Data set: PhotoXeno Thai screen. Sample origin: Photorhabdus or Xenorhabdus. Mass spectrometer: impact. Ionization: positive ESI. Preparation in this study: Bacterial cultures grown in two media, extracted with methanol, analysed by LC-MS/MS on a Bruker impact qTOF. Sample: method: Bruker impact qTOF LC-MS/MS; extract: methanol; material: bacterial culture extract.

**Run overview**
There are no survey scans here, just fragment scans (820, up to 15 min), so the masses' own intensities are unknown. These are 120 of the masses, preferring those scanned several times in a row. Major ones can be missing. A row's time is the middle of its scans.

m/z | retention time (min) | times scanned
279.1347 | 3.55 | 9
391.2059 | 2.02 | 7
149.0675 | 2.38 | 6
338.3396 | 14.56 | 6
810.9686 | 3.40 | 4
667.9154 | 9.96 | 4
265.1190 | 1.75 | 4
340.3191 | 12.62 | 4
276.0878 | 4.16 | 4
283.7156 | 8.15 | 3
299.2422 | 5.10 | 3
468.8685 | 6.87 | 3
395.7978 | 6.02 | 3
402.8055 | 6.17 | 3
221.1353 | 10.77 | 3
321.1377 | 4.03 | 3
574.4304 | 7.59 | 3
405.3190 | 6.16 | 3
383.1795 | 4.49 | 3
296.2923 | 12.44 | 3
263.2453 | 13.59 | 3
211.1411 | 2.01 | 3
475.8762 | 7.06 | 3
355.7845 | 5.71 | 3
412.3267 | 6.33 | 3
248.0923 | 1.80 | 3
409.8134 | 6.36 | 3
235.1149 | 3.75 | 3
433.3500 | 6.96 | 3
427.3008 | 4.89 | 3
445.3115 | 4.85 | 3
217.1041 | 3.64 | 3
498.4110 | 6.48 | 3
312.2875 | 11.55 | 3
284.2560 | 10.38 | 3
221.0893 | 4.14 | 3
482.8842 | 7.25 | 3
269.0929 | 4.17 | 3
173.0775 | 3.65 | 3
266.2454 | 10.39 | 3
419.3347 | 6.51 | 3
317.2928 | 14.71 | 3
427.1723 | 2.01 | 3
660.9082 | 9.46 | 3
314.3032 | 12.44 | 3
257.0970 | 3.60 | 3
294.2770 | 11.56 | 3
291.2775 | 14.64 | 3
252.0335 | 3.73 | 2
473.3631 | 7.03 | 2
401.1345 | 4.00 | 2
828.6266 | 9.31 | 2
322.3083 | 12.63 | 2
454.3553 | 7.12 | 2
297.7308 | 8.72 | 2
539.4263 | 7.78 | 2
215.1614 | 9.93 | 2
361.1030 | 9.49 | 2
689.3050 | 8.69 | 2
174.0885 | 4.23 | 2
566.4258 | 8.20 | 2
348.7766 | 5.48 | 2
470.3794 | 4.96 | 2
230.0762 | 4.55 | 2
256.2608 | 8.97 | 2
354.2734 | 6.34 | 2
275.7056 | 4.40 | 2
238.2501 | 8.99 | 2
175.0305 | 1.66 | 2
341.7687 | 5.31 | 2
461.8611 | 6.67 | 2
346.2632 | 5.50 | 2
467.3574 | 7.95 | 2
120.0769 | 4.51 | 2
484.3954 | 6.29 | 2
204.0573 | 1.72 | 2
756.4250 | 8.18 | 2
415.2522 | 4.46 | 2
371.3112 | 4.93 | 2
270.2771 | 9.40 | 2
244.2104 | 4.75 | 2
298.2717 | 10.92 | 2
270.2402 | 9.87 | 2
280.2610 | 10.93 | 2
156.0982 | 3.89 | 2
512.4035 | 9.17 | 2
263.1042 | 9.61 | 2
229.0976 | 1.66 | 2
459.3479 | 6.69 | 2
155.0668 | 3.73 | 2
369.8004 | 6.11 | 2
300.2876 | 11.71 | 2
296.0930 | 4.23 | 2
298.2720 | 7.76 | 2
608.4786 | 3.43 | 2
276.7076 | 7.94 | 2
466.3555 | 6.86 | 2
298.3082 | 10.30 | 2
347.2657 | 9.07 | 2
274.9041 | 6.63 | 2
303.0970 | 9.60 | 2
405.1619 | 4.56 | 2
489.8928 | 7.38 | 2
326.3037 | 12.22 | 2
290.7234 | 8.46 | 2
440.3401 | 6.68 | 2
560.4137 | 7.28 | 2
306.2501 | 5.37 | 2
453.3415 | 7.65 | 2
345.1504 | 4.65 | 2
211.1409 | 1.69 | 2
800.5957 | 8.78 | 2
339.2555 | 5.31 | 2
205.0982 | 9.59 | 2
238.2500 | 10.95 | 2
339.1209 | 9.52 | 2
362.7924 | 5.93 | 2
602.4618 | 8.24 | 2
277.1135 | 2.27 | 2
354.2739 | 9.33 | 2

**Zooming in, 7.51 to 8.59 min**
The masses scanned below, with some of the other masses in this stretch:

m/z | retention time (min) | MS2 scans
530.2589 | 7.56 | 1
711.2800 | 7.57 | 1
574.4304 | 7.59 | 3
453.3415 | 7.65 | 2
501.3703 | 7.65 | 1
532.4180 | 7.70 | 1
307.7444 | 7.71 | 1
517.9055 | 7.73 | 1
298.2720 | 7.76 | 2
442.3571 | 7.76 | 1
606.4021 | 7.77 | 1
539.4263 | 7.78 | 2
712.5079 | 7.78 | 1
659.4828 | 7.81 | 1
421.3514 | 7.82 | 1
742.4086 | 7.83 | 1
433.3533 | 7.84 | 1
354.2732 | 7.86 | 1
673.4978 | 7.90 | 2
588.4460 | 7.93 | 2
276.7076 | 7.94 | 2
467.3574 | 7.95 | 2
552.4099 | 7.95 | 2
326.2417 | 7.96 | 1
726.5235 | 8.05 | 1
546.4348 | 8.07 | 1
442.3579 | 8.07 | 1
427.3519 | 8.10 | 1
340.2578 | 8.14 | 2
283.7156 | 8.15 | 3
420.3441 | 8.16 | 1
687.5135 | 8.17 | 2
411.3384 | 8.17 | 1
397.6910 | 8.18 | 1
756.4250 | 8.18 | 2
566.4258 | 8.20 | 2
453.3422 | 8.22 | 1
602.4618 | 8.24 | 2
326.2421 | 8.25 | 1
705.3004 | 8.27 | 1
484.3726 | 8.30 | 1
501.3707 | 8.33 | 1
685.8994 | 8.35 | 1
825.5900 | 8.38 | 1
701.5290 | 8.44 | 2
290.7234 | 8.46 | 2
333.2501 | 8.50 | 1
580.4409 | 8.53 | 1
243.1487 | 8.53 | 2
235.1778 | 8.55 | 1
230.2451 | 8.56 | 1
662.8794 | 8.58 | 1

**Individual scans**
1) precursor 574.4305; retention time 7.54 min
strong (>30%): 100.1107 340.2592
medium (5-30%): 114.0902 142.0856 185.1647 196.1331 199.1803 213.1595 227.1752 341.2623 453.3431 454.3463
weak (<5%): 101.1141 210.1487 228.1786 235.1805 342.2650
Assigned ions: 227.1752 C12H23N2O2+, 199.1803 C11H23N2O+, 100.1107 C6H14N+. Ion C32H56N5O4+, likely [M+H]+ of C32H55N5O4; structure open. Confidence 0.98. Class: Carboxylic acids and derivatives.
Ranked candidates for C32H55N5O4 [M+H]+:
  CC(C)C(NC(=O)C(C(C)C)N(C)C)C(=O)N(C)C(C(=O)N(C)C(C(=O)NCCc1ccccc1)C(C)C)C(C)C (in silico) (0.13)
  Rhabdopeptide 2, CNC(C(=O)N(C)C(CC(C)C)C(=O)NC(C(=O)N(C)C(C(=O)NCCc1ccccc1)C(C)C)C(C)C)C(C)C (0.12)
  Rhabdopeptide 1, CNC(CC(C)C)C(=O)N(C)C(C(=O)NC(C(=O)N(C)C(C(=O)NCCc1ccccc1)C(C)C)C(C)C)C(C)C (0.10)
  CNC(CC(C)C)C(=O)NC(C(=O)N(C)C(C(=O)N(C)C(C(=O)NCCc1ccccc1)C(C)C)C(C)C)C(C)C (0.08)
  none of these (0.57)

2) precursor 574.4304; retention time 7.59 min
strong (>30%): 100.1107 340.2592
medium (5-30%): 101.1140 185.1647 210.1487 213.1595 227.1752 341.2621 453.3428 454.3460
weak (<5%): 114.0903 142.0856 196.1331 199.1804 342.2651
Ion C32H56N5O4+, likely [M+H]+ of C32H55N5O4; structure open. Confidence 0.98. Class: Carboxylic acids and derivatives.
Ranked candidates for C32H55N5O4 [M+H]+:
  CC(C)C(NC(=O)C(C(C)C)N(C)C)C(=O)N(C)C(C(=O)N(C)C(C(=O)NCCc1ccccc1)C(C)C)C(C)C (in silico) (0.13)
  Rhabdopeptide 2, CNC(C(=O)N(C)C(CC(C)C)C(=O)NC(C(=O)N(C)C(C(=O)NCCc1ccccc1)C(C)C)C(C)C)C(C)C (0.12)
  Rhabdopeptide 1, CNC(CC(C)C)C(=O)N(C)C(C(=O)NC(C(=O)N(C)C(C(=O)NCCc1ccccc1)C(C)C)C(C)C)C(C)C (0.10)
  CNC(CC(C)C)C(=O)NC(C(=O)N(C)C(C(=O)N(C)C(C(=O)NCCc1ccccc1)C(C)C)C(C)C)C(C)C (0.08)
  none of these (0.57)

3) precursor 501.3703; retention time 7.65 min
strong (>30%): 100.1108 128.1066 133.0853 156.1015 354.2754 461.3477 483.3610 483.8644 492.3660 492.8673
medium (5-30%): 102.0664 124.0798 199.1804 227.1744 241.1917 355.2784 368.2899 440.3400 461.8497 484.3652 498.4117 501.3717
Neutral losses: H2O to 483.3610. By mass alone: 100.1108 C6H14N+. No formula scored well. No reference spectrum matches.

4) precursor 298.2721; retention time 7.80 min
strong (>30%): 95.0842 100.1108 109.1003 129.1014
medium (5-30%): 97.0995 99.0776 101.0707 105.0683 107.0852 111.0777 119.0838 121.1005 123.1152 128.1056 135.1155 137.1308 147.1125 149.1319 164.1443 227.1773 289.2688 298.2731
The ion is C18H36NO2+. Confidence 0.92.

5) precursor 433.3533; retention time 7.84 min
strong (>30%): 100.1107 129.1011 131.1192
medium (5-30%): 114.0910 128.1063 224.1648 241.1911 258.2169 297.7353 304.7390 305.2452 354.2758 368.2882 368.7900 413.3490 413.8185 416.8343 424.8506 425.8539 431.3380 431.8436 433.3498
Neutral losses: HF to 413.3490. By mass alone: 100.1107 C6H14N+. No formula scored well. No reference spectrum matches.

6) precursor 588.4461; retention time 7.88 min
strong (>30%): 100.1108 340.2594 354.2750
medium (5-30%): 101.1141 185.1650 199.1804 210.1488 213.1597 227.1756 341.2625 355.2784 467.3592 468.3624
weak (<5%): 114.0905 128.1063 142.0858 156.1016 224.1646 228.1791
Assigned ions: 199.1804 C11H23N2O+, 100.1108 C6H14N+. [M+H]+ of C33H57N5O4; a weak lead is CNC(C(=O)N(C)C(C(=O)N(C)C(C(=O)N(C)C(CC(C)C)C(=O)NCCc1ccccc1)C(C)C)C(C)C)C(C)C or something close to it. Confidence 0.51. Class: Carboxylic acids and derivatives.

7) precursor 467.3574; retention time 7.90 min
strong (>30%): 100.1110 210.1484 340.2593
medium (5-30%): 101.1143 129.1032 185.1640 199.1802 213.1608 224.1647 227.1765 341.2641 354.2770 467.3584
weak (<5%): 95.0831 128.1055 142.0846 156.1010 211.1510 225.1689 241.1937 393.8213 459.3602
Ion formula probably C25H47N4O4+. Confidence 0.65.

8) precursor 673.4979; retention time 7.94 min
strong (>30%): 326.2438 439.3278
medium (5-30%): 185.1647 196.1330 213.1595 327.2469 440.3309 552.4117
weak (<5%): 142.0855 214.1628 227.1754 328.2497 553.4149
Ion C37H65N6O5+, likely [M+H]+ of C37H64N6O5; structure open. Confidence 0.98. Class: Carboxylic acids and derivatives.
Ranked candidates for C37H64N6O5 [M+H]+:
  CNC(C(=O)NC(C(=O)N(C)C(C(=O)N(C)C(C(=O)N(C)C(C(=O)NCCc1ccccc1)C(C)C)C(C)C)C(C)C)C(C)C)C(C)C (0.50)
  none of these (0.50)

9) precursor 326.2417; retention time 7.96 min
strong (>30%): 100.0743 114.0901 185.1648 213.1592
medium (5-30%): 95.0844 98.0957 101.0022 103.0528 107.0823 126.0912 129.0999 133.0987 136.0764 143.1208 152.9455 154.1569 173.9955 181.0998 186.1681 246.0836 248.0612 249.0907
By mass alone: 154.1569 C10H20N+, 98.0957 C6H12N+. Candidate ion formulas, none certain: C17H32N3O3+ 0.28. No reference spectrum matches.

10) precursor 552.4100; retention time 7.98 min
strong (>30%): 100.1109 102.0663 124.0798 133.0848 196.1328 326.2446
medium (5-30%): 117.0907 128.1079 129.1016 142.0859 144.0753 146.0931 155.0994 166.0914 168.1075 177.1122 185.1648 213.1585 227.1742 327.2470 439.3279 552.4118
By mass alone: 128.1079 C7H14NO+, 100.1109 C6H14N+. No formula scored well. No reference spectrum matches.

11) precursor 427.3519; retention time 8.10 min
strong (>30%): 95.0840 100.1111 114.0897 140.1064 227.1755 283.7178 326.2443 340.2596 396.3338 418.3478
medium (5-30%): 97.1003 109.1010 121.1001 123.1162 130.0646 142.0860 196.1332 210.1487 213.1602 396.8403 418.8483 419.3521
By mass alone: 100.1111 C6H14N+, 97.1003 C7H13+. Candidate ion formulas, none certain: C24H47N2O4+ 0.18. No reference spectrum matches.

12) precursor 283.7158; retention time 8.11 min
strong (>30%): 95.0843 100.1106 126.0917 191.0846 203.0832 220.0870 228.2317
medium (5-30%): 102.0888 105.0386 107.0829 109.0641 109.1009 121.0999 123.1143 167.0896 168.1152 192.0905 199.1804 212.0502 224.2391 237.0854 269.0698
No formula scored well. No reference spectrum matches.

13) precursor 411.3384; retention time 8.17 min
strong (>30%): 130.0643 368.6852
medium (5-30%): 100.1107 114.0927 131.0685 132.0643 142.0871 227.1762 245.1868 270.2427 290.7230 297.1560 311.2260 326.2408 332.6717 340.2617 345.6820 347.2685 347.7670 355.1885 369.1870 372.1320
By mass alone: 142.0871 C7H12NO2+, 132.0643 C5H10NO3+, 100.1107 C6H14N+. No formula scored well. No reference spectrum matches.

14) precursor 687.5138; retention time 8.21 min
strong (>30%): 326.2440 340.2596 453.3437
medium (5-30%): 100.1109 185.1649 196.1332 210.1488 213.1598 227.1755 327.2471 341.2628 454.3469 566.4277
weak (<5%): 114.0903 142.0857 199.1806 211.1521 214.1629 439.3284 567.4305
Ion C38H67N6O5+, likely [M+H]+ of C38H66N6O5; structure open. Confidence 0.96. Class: Carboxylic acids and derivatives.
Ranked candidates for C38H66N6O5 [M+H]+:
  CNC(C(=O)NC(C(=O)N(C)C(C(=O)N(C)C(C(=O)N(C)C(CC(C)C)C(=O)NCCc1ccccc1)C(C)C)C(C)C)C(C)C)C(C)C (in silico) (0.08)
  CNC(CC(C)C)C(=O)N(C)C(C(=O)NC(C(=O)N(C)C(C(=O)N(C)C(C(=O)NCCc1ccccc1)C(C)C)C(C)C)C(C)C)C(C)C (0.05)
  CNC(CC(C)C)C(=O)NC(C(=O)N(C)C(C(=O)N(C)C(C(=O)N(C)C(C(=O)NCCc1ccccc1)C(C)C)C(C)C)C(C)C)C(C)C (0.05)
  none of these (0.82)

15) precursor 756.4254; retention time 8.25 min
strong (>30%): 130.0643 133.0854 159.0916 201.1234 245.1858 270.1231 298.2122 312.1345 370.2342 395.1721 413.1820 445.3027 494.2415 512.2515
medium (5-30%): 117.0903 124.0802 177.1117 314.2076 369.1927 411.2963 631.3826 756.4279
Peaks explained: 201.1234 C9H17N2O3+, 159.0916 C10H11N2+, 130.0643 C9H8N+. [M+H]+ of C38H57N7O9; a weak lead is CCC(C)C1NC(=O)C(C(C)C)NC(=O)C(C(C)O)NC(=O)C(Cc2c[nH]c3ccccc23)NC(=O)C(NC(C)=O)C(C)OC(=O)C(CC(C)C)NC1=O or something close to it. Confidence 0.52. Class: Peptidomimetics.
Ranked candidates for C38H57N7O9 [M+H]+:
  CCC(C)C1NC(=O)C(C(C)C)NC(=O)C(C(C)O)NC(=O)C(Cc2c[nH]c3ccccc23)NC(=O)C(NC(C)=O)C(C)OC(=O)C(CC(C)C)NC1=O (0.38)
  none of these (0.62)

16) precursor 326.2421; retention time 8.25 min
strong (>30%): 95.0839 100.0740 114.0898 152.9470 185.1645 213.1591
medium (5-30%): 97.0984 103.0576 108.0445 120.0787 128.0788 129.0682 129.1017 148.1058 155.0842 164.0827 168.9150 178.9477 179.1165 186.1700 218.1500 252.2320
By mass alone: 148.1058 C5H14N3O2+. Candidate ion formulas, none certain: C17H32N3O3+ 0.27. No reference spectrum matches.

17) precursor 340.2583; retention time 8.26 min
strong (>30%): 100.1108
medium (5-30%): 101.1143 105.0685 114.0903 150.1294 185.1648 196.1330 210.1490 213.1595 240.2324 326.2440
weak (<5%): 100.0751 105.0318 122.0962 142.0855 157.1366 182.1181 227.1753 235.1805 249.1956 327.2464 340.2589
By mass alone: 100.1108 C6H14N+. Candidate ion formulas, none certain: C18H34N3O3+ 0.19. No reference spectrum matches.

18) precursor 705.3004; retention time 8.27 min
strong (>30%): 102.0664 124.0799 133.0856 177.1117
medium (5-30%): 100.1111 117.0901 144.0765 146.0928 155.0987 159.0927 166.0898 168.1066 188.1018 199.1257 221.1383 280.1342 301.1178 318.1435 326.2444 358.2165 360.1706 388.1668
Fragment formulas: 144.0765 C5H10N3O2+, 117.0901 C6H13O2+, 102.0664 C3H8N3O+. Ion C39H41N6O7+, likely [M+H]+ of C39H40N6O7; structure open. Confidence 0.76.

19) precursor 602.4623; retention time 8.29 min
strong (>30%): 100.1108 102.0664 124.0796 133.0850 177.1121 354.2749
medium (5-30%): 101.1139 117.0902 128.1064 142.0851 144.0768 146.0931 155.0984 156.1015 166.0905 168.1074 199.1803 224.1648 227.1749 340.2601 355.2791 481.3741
Fragments: 102.0664 C3H8N3O+, 100.1108 C6H14N+. Ion C34H60N5O4+, likely [M+H]+ of C34H59N5O4; structure open. Confidence 0.97. Class: Carboxylic acids and derivatives.
Ranked candidates for C34H59N5O4 [M+H]+:
  CC(C)CC(N)C(=O)NC(CC(C)C)C(=O)N(C)C(CC(C)C)C(=O)N(C)C(CC(C)C)C(=O)NCCc1ccccc1 (0.15)
  none of these (0.85)

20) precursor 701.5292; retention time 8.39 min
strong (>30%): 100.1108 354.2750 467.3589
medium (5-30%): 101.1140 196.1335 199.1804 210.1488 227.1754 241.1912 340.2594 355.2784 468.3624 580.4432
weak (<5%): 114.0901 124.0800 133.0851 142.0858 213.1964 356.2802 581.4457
Likely Rhabdopeptide 700.5, CNC(C(=O)N(C)C(CC(C)C)C(=O)N(C)C(C(=O)N(C)C(C(=O)N(C)C(C(=O)NCCc1ccccc1)C(C)C)C(C)C)C(C)C)C(C)C or a close isomer (C39H68N6O5, [M+H]+). Confidence 0.76. Class: Carboxylic acids and derivatives.

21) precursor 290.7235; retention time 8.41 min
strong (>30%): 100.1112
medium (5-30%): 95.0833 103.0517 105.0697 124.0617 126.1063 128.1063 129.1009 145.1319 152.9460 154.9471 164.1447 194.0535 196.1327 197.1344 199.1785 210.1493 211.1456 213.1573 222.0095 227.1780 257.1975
No formula scored well. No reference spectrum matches.

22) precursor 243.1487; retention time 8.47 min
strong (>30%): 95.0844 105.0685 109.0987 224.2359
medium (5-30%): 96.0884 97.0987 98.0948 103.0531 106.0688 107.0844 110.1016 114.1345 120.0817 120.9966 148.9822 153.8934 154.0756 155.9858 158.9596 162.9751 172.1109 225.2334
By mass alone: 98.0948 C6H12N+, 97.0987 C7H13+. Candidate ion formulas, none certain: C15H19N2O+ 0.58. Top candidate: [M+H]+ of C15H18N2O. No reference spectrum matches.

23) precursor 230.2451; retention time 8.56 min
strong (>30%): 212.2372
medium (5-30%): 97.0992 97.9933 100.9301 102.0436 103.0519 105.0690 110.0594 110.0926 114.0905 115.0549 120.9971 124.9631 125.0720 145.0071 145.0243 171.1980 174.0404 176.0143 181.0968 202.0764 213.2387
Ion formula probably C14H32NO+.

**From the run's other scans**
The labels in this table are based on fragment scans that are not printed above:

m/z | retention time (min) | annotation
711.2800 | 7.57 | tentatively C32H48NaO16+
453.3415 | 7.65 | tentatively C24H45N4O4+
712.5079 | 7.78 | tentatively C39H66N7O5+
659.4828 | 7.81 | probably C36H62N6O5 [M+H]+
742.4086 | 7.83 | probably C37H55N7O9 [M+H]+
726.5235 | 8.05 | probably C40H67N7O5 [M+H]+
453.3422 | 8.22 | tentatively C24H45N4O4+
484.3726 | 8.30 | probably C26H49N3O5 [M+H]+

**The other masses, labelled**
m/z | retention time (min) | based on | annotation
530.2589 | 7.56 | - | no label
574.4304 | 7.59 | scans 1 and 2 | probably C32H55N5O4 [M+H]+
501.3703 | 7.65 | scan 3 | no label
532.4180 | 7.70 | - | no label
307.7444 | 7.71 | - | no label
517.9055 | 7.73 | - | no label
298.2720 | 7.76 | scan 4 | C18H36NO2+
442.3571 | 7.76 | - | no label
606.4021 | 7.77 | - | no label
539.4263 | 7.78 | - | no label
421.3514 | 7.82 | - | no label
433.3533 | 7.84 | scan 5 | no label
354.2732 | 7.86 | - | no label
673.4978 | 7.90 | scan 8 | probably C37H64N6O5 [M+H]+
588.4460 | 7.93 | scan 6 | tentatively CNC(C(=O)N(C)C(C(=O)N(C)C(C(=O)N(C)C(CC(C)C)C(=O)NCCc1ccccc1)C(C)C)C(C)C)C(C)C or an isomer, C33H57N5O4 [M+H]+
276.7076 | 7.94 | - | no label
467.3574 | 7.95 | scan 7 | tentatively C25H47N4O4+
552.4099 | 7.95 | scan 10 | no label
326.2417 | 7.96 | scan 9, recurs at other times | no label (perhaps background, or a peak's tail)
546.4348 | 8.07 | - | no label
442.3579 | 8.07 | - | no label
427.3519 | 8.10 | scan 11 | no label
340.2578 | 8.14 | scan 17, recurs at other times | no label (perhaps background, or a peak's tail)
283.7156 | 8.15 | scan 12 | no label
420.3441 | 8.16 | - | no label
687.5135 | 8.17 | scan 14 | probably C38H66N6O5 [M+H]+
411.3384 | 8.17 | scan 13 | no label
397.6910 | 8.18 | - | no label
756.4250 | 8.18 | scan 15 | tentatively CCC(C)C1NC(=O)C(C(C)C)NC(=O)C(C(C)O)NC(=O)C(Cc2c[nH]c3ccccc23)NC(=O)C(NC(C)=O)C(C)OC(=O)C(CC(C)C)NC1=O or an isomer, C38H57N7O9 [M+H]+
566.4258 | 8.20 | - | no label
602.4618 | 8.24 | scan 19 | probably C34H59N5O4 [M+H]+
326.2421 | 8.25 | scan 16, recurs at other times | no label (perhaps background, or a peak's tail)
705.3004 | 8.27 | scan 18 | probably C39H40N6O7 [M+H]+
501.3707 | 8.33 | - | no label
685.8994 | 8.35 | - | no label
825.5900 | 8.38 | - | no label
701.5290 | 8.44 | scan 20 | likely Rhabdopeptide 700.5 or an isomer, C39H68N6O5 [M+H]+
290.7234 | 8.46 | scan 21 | no label
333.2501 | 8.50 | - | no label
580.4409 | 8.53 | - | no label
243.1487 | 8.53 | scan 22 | no label
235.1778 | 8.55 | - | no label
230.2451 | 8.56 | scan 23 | tentatively C14H32NO+
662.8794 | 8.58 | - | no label